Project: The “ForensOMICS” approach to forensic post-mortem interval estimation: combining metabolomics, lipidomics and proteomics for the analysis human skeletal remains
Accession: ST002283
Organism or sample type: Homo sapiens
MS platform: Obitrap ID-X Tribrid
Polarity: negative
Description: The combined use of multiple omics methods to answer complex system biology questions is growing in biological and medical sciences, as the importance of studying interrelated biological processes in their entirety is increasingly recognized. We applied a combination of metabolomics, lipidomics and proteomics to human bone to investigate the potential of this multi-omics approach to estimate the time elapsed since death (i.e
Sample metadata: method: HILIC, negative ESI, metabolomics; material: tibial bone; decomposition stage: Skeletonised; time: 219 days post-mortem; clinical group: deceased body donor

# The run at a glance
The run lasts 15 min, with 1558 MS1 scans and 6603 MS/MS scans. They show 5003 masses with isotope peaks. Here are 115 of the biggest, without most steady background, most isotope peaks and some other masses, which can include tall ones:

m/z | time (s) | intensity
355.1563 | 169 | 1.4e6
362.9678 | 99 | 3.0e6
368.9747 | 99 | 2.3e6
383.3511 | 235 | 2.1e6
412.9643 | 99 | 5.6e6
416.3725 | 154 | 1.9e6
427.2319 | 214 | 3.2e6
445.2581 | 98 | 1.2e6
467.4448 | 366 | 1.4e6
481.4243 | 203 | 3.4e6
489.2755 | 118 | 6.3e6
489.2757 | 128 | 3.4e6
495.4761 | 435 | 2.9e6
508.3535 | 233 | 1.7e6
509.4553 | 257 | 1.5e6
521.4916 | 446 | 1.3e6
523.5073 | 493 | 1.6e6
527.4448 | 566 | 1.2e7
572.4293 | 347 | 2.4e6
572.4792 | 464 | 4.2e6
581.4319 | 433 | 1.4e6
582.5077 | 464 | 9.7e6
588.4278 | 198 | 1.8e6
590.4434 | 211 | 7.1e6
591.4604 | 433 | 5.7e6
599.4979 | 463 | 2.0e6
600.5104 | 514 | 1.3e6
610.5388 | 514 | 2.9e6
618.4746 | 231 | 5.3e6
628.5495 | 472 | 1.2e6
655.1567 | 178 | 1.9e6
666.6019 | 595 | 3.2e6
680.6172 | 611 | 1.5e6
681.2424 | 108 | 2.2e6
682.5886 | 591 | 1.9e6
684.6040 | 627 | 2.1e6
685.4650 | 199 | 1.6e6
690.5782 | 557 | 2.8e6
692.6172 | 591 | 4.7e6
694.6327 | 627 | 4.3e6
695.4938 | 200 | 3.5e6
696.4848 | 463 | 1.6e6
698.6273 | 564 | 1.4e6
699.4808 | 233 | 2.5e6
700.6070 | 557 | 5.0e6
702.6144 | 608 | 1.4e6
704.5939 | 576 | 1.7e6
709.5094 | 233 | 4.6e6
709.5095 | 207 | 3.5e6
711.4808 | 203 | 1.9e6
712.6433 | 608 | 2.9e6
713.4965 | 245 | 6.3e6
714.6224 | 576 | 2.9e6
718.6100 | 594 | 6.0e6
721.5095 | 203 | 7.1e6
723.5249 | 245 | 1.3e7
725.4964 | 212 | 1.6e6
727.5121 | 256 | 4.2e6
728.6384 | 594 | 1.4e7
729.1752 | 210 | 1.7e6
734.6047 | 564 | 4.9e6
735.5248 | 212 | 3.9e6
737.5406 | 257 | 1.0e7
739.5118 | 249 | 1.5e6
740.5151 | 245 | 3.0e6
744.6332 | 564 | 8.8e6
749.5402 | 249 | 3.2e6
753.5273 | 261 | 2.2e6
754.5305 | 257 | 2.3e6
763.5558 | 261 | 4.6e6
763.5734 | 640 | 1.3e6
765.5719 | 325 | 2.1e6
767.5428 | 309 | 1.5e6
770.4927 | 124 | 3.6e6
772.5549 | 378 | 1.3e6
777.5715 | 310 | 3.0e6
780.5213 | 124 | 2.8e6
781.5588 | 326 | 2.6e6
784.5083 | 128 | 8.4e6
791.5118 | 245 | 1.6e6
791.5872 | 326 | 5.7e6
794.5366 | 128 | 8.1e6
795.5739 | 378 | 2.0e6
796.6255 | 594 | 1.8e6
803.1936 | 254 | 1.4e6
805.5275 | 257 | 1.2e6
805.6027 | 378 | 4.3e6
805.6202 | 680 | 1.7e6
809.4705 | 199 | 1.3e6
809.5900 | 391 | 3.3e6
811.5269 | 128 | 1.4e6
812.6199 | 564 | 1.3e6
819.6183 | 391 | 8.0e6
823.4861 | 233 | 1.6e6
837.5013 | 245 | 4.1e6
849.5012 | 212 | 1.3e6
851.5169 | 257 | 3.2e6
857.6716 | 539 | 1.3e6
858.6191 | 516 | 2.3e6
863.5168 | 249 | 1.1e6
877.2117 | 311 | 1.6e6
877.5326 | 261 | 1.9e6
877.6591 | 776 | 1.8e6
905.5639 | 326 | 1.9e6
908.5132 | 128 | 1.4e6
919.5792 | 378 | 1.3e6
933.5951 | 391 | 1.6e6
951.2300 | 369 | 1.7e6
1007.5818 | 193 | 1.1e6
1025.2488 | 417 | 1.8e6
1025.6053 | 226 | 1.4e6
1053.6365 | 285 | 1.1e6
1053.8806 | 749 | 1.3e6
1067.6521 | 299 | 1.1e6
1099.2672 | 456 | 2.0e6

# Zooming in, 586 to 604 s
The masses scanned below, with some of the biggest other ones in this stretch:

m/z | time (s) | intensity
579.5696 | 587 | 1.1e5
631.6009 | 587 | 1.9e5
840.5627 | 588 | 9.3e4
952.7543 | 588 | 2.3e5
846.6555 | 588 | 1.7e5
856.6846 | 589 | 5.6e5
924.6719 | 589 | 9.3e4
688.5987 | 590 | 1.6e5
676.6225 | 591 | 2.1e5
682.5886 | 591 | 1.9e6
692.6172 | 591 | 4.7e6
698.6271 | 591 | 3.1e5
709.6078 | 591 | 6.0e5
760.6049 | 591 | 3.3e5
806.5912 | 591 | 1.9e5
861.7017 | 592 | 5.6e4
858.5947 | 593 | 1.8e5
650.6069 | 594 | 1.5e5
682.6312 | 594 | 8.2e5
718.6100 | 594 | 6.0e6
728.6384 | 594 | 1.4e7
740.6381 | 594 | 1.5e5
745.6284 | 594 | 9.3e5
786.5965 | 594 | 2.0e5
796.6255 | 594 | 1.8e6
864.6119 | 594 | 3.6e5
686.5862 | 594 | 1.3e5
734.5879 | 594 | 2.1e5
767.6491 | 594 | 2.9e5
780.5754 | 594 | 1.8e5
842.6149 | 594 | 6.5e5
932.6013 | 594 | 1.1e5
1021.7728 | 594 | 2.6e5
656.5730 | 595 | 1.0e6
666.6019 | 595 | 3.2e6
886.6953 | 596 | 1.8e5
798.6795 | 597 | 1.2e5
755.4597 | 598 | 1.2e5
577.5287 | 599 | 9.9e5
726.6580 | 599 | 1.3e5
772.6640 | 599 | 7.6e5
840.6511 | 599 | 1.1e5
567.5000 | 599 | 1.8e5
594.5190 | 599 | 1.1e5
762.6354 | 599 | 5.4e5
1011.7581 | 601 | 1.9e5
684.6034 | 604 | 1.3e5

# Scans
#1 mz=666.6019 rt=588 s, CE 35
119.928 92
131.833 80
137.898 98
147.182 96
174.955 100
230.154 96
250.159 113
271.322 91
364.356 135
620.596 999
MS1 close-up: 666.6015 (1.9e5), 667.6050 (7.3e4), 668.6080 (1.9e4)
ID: The ion is C41H80NO5-. (p = 1.00). Class: Sphingolipids.
Peaks:
- 620.596 = C40H78NO3- (loss of CH2O2)
- 364.356 = C24H46NO-
- 230.154 = C15H20NO-

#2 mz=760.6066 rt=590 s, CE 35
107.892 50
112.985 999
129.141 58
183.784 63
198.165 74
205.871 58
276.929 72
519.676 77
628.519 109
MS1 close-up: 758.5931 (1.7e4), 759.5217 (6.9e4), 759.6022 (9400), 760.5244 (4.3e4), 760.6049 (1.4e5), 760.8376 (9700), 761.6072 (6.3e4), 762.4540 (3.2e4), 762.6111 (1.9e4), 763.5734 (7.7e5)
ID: The ion is C44H83NNaO7-. This ion alone may not settle the call. (p = 0.98).
Peaks:
- 112.985 = C2H2NaO4-

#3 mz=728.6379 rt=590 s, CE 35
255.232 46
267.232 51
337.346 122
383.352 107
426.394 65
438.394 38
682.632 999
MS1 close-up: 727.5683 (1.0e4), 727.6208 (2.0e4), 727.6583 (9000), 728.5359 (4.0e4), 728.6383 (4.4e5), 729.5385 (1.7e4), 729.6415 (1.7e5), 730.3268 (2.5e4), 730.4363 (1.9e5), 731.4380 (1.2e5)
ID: The ion is C43H86NO7-. (p = 0.98). Class: Sphingolipids.
Peaks:
- 682.632 = C42H84NO5- (loss of CH2O2)
- 426.394 = C26H52NO3-
- 383.352 = C24H47O3-
- 337.346 = C23H45O-
- 267.232 = C17H31O2-
- 255.232 = C16H31O2-

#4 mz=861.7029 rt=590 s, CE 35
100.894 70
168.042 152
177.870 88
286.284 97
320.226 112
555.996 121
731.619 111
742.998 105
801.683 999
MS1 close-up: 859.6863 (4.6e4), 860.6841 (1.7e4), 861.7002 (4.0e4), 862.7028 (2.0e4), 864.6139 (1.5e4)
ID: Level 3: SM 42:0;O2 | C47H97N2O6P | [M+HCOO]-.
Peaks:
- 801.683 = C46H94N2O6P- (loss of C2H4O2)
- 168.042 = C4H11NO4P-

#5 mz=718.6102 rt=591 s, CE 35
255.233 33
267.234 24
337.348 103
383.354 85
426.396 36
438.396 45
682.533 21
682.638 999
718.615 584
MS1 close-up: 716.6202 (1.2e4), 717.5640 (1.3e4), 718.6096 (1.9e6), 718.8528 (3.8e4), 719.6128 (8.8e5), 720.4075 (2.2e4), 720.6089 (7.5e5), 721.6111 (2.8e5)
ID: Elutes with scan 3, and the two masses fit one molecule, C42H85NO5, as [M+HCOO]- there and [M+Cl]- here. The ion is then C42H85ClNO5-.
Peaks:
- 718.615 = C42H85ClNO5- precursor
- 682.638 = C42H84NO5- (loss of HCl)
- 337.348 = C23H45O-

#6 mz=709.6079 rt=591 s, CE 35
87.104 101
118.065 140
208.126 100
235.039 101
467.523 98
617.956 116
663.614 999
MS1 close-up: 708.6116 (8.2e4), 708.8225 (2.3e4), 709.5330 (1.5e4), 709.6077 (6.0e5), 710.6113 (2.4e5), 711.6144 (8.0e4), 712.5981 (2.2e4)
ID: Tentative formulas, best first: C42H81N2O6- 0.10.

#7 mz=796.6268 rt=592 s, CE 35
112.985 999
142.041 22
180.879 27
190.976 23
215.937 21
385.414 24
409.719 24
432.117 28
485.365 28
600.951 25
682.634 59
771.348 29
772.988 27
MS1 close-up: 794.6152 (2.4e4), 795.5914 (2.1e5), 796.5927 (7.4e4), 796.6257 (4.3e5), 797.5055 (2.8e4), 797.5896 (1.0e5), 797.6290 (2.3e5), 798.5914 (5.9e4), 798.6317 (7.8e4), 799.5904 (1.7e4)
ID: Elutes with scan 5, and the two masses fit one molecule, C42H85NO5, as [M+Cl]- there and [M+CF3COO]- here. Going by this scan only: Best ion formula, uncertain: C44H87NNaO9-. This ion alone may not settle the call. (p = 0.70).
Peaks:
- 682.634 = C42H84NO5-
- 112.985 = C2H2NaO4-

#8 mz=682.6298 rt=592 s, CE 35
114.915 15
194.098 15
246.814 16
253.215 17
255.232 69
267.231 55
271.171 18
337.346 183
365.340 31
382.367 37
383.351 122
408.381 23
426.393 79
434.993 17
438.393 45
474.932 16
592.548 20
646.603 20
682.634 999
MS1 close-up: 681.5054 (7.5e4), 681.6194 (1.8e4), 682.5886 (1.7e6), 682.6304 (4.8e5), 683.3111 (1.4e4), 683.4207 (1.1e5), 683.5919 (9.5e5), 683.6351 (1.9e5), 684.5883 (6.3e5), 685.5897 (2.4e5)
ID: Elutes with scan 5, and the two masses fit one molecule, C42H85NO5, as [M+Cl]- there and [M-H]- here. That would make the ion C42H84NO5-.
Peaks:
- 682.634 = C42H84NO5- precursor
- 438.393 = C27H52NO3-
- 426.393 = C26H52NO3-
- 408.381 = C26H50NO2-
- 383.351 = C24H47O3-
- 382.367 = C24H48NO2-
- 365.340 = C24H45O2-
- 337.346 = C23H45O-
- 267.231 = C17H31O2-
- 255.232 = C16H31O2-
- 253.215 = C16H29O2-

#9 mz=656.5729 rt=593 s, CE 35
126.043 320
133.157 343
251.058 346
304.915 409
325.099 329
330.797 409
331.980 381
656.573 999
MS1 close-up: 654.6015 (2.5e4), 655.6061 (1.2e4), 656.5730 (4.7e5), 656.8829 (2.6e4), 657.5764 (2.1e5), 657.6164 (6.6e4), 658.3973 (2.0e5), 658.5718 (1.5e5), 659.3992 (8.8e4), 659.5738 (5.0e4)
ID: Comes out with scan 1, and the two masses fit one molecule, C40H79NO3, as [M+HCOO]- there and [M+Cl]- here. The ion is then C40H79ClNO3-.

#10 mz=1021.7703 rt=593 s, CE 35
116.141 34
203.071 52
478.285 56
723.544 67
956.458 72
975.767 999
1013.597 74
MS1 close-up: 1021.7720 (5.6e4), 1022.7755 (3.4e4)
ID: Best ion formula, uncertain: C56H109O15-. A better scan would help confirm this. (p = 0.69).
Peaks:
- 975.767 = C55H107O13- (loss of CH2O2)
- 203.071 = C12H11O3-

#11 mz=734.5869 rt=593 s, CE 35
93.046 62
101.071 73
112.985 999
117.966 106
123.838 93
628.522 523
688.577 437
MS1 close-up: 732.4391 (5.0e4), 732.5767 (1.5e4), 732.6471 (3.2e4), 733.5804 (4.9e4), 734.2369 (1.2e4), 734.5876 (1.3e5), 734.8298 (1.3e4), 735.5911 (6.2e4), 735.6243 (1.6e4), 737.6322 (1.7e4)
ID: Elutes with scan 1, and together they fit one molecule, C40H79NO3, as [M+HCOO]- there and [M+HCOO+HCOONa]- here. The ion is then C42H81NNaO7-.
Peaks:
- 688.577 = C41H79NNaO5- (loss of CH2O2)
- 628.522 = C38H71NNaO4-
- 112.985 = C2H2NaO4-

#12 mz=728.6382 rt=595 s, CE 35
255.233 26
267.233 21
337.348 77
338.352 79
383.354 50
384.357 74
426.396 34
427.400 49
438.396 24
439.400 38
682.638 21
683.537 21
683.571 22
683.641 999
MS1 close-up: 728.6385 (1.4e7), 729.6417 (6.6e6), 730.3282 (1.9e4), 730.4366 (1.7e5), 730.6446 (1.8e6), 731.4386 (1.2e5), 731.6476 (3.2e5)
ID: Comes out with scan 5, and the two masses fit one molecule, C42H85NO5, as [M+Cl]- there and [M+HCOO]- here. That would make the ion C43H86NO7-.
Peaks:
- 383.354 = C24H47O3-
- 337.348 = C23H45O-

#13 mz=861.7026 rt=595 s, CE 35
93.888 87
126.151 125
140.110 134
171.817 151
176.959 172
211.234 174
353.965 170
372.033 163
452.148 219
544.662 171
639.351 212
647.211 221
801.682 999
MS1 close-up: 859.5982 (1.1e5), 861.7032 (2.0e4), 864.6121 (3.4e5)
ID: The ion is C48H98N2O8P-. A better scan would help confirm this.

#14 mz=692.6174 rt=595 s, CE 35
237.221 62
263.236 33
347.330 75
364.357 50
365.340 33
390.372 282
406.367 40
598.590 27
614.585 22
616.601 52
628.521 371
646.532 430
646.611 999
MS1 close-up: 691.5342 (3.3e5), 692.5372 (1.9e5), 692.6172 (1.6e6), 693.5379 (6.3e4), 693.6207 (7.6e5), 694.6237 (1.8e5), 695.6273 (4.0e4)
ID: The ion is C43H82NO5-. (p = 1.00). Class: Sphingolipids.
Peaks:
- 646.611 = C42H80NO3- (loss of CH2O2)
- 616.601 = C41H78NO2- (loss of C2H4O3)
- 406.367 = C26H48NO2-
- 390.372 = C26H48NO-
- 364.357 = C24H46NO-
- 347.330 = C24H43O-
- 237.221 = C16H29O-

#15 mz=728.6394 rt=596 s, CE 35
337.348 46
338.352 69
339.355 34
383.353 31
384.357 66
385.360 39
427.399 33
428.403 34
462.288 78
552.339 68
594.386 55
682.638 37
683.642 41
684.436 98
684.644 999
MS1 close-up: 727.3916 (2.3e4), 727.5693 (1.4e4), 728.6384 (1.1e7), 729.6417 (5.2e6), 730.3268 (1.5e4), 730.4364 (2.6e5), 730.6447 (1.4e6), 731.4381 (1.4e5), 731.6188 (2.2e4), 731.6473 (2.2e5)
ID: Appears at about the same time as scan 5, and together they fit one molecule, C42H85NO5, as [M+Cl]- there and [M+HCOO]- here. The ion is then C43H86NO7-.
Peaks:
- 684.644 = C42H86NO5- (loss of CO2)
- 337.348 = C23H45O-

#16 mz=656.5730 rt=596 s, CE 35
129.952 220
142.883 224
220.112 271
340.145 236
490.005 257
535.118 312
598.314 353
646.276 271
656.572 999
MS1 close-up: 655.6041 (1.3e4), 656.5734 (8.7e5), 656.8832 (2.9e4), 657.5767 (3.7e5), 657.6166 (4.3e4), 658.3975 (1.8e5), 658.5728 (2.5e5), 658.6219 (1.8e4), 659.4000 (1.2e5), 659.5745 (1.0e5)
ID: Comes out with scan 1, and together they fit one molecule, C40H79NO3, as [M+HCOO]- there and [M+Cl]- here. The ion is then C40H79ClNO3-.

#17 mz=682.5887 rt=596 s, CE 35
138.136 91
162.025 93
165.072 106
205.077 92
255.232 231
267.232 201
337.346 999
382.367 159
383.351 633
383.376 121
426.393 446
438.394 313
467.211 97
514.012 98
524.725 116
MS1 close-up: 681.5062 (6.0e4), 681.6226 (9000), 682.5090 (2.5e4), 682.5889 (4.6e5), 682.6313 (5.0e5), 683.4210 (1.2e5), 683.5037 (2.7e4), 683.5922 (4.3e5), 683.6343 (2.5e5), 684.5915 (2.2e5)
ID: Appears at about the same time as scan 14, and the two masses fit one molecule, C42H81NO3, as [M+HCOO]- there and [M+Cl]- here. Going by this scan only: Tentative formulas, best first: C41H81NO4P- 0.18. The spectrum may be mixed.

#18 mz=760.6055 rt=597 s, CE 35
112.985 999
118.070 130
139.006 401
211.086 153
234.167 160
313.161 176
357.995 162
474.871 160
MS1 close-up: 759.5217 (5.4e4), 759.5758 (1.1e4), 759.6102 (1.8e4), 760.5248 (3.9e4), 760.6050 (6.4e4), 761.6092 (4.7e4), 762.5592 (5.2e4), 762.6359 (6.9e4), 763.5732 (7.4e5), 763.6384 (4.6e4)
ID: Appears at about the same time as scan 14, and together they fit one molecule, C42H81NO3, as [M+HCOO]- there and [M+HCOO+HCOONa]- here. So this ion is probably C44H83NNaO7-.
Peaks:
- 112.985 = C2H2NaO4-

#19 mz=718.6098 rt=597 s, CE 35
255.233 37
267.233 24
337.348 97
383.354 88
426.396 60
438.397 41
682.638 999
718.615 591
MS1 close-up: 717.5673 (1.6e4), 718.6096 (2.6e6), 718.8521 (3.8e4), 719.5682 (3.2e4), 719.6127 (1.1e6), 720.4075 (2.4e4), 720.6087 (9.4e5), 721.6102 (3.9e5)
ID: Comes out with scan 3, and the two masses fit one molecule, C42H85NO5, as [M+HCOO]- there and [M+Cl]- here. So this ion is probably C42H85ClNO5-.
Peaks:
- 718.615 = C42H85ClNO5- precursor
- 682.638 = C42H84NO5- (loss of HCl)
- 426.396 = C26H52NO3-
- 337.348 = C23H45O-

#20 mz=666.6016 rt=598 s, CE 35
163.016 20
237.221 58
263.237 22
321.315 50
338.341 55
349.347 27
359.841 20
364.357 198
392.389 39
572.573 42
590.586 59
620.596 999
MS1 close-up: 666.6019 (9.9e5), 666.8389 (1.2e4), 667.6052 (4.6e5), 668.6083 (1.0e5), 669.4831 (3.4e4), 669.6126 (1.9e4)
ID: The ion is C41H80NO5-. (p = 1.00). Class: Sphingolipids.
Peaks:
- 620.596 = C40H78NO3- (loss of CH2O2)
- 590.586 = C39H76NO2- (loss of C2H4O3)
- 572.573 = C39H74NO- (loss of C2H6O4)
- 364.357 = C24H46NO-
- 338.341 = C22H44NO-
- 321.315 = C22H41O-
- 237.221 = C16H29O-

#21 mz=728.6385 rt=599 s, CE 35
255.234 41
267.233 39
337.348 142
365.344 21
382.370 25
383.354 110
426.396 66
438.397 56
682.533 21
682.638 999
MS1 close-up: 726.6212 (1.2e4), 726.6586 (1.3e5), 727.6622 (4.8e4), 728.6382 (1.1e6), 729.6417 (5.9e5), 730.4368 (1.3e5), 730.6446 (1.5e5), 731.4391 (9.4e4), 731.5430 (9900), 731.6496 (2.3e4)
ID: Elutes with scan 5, and the two masses fit one molecule, C42H85NO5, as [M+Cl]- there and [M+HCOO]- here. That would make the ion C43H86NO7-.
Peaks:
- 682.638 = C42H84NO5- (loss of CH2O2)
- 438.397 = C27H52NO3-
- 426.396 = C26H52NO3-
- 337.348 = C23H45O-
- 255.234 = C16H31O2-

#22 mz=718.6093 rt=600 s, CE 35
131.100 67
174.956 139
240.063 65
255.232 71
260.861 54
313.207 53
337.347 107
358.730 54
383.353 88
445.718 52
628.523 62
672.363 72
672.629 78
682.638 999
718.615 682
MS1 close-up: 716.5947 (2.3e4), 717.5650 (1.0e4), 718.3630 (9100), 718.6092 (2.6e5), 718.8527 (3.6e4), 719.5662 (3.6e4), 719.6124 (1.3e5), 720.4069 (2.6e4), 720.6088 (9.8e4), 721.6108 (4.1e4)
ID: Comes out with scan 3, and the two masses fit one molecule, C42H85NO5, as [M+HCOO]- there and [M+Cl]- here. So this ion is probably C42H85ClNO5-.
Peaks:
- 718.615 = C42H85ClNO5- precursor
- 682.638 = C42H84NO5- (loss of HCl)
- 383.353 = C24H47O3-
- 337.347 = C23H45O-
- 255.232 = C16H31O2-
- 240.063 = C8H15ClNO5-

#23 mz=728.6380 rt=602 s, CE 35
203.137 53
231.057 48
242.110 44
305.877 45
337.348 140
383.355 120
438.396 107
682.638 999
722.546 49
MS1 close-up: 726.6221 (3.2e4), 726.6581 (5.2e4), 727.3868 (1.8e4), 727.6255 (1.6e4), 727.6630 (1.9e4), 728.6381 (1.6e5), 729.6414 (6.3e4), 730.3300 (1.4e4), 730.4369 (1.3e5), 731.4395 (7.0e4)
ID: Elutes with scan 5, and the two masses fit one molecule, C42H85NO5, as [M+Cl]- there and [M+HCOO]- here. That would make the ion C43H86NO7-.
Peaks:
- 682.638 = C42H84NO5- (loss of CH2O2)
- 438.396 = C27H52NO3-
- 337.348 = C23H45O-

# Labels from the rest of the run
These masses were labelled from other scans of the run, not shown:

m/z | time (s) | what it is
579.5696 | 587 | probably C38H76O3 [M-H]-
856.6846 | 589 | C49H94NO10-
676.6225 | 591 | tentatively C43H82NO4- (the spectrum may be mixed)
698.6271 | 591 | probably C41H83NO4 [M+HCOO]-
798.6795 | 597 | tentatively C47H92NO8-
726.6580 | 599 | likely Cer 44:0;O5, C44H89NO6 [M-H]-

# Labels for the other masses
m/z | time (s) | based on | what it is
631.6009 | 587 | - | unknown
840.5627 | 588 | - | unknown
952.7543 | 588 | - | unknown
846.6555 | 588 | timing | probably [M+Cl]- of the molecule that gives 856.6846 (C48H93NO8)
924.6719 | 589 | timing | probably [M+HCOO+HCOONa]- of the molecule that gives 856.6846 (C48H93NO8)
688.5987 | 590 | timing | probably [M+Cl]- of the molecule that gives 698.6271 (C41H83NO4)
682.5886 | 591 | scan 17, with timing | probably [M+Cl]- of the molecule that gives 692.6172 (C42H81NO3)
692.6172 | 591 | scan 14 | C43H82NO5-, which with 682.5886, 709.6078 and 760.6049 fits [M+HCOO]- of C42H81NO3
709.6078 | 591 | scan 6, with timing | probably [M+NO3]- of the molecule that gives 692.6172 (C42H81NO3)
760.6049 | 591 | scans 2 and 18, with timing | probably [M+HCOO+HCOONa]- of the molecule that gives 692.6172 (C42H81NO3)
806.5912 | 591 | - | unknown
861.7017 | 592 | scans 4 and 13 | SM 42:0;O2, C47H97N2O6P [M+HCOO]-
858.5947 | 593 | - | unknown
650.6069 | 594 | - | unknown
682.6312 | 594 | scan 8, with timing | probably [M-H]- of the molecule that gives 718.6100 (C42H85NO5)
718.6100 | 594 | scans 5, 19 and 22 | probably C42H85NO5 [M+Cl]-
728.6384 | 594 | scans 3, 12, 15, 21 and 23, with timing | probably [M+HCOO]- of the molecule that gives 718.6100 (C42H85NO5)
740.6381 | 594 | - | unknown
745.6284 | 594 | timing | probably [M+NO3]- of the molecule that gives 718.6100 (C42H85NO5)
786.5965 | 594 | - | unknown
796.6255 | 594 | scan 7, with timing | tentatively C44H87NNaO9-, though it may just be [M+CF3COO]- of the molecule that gives 718.6100 (C42H85NO5)
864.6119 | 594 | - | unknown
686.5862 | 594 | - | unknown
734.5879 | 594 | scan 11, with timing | probably [M+HCOO+HCOONa]- of the molecule that gives 666.6019 (C40H79NO3)
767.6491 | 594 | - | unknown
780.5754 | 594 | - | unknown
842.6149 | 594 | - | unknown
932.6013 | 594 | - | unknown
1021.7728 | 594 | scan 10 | tentatively C56H109O15-
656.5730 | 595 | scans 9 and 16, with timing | probably [M+Cl]- of the molecule that gives 666.6019 (C40H79NO3)
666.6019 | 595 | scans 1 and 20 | C41H80NO5-, which with 656.5730 and 734.5879 fits [M+HCOO]- of C40H79NO3
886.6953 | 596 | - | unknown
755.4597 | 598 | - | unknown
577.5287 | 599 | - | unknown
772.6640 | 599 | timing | probably [M+HCOO]- of the molecule that gives 726.6580 (likely Cer 44:0;O5)
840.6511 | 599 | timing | probably [M+CF3COO]- of the molecule that gives 726.6580 (likely Cer 44:0;O5)
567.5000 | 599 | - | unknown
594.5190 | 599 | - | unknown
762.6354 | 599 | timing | probably [M+Cl]- of the molecule that gives 726.6580 (likely Cer 44:0;O5)
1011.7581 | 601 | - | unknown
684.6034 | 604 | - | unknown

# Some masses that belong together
- At 589 s, 3 masses probably come from one molecule, C48H93NO8: 856.6846 [M+HCOO]-, 846.6555 [M+Cl]- and 924.6719 [M+HCOO+HCOONa]-.
- At 591 s, 2 masses probably come from one molecule, C41H83NO4: 698.6271 [M+HCOO]- and 688.5987 [M+Cl]-.
- At 591 s, 4 masses probably come from one molecule, C42H81NO3: 692.6172 [M+HCOO]-, 682.5886 [M+Cl]-, 709.6078 [M+NO3]- and 760.6049 [M+HCOO+HCOONa]-.
- At 594 s, 4 masses probably come from one molecule, C42H85NO5: 718.6100 [M+Cl]-, 682.6312 [M-H]-, 728.6384 [M+HCOO]- and 745.6284 [M+NO3]-.
- At 595 s, 3 masses probably come from one molecule, C40H79NO3: 666.6019 [M+HCOO]-, 656.5730 [M+Cl]- and 734.5879 [M+HCOO+HCOONa]-.
- At 599 s, 4 masses probably come from one molecule, likely Cer 44:0;O5 (C44H89NO6): 726.6580 [M-H]-, 772.6640 [M+HCOO]-, 762.6354 [M+Cl]- and 840.6511 [M+CF3COO]-.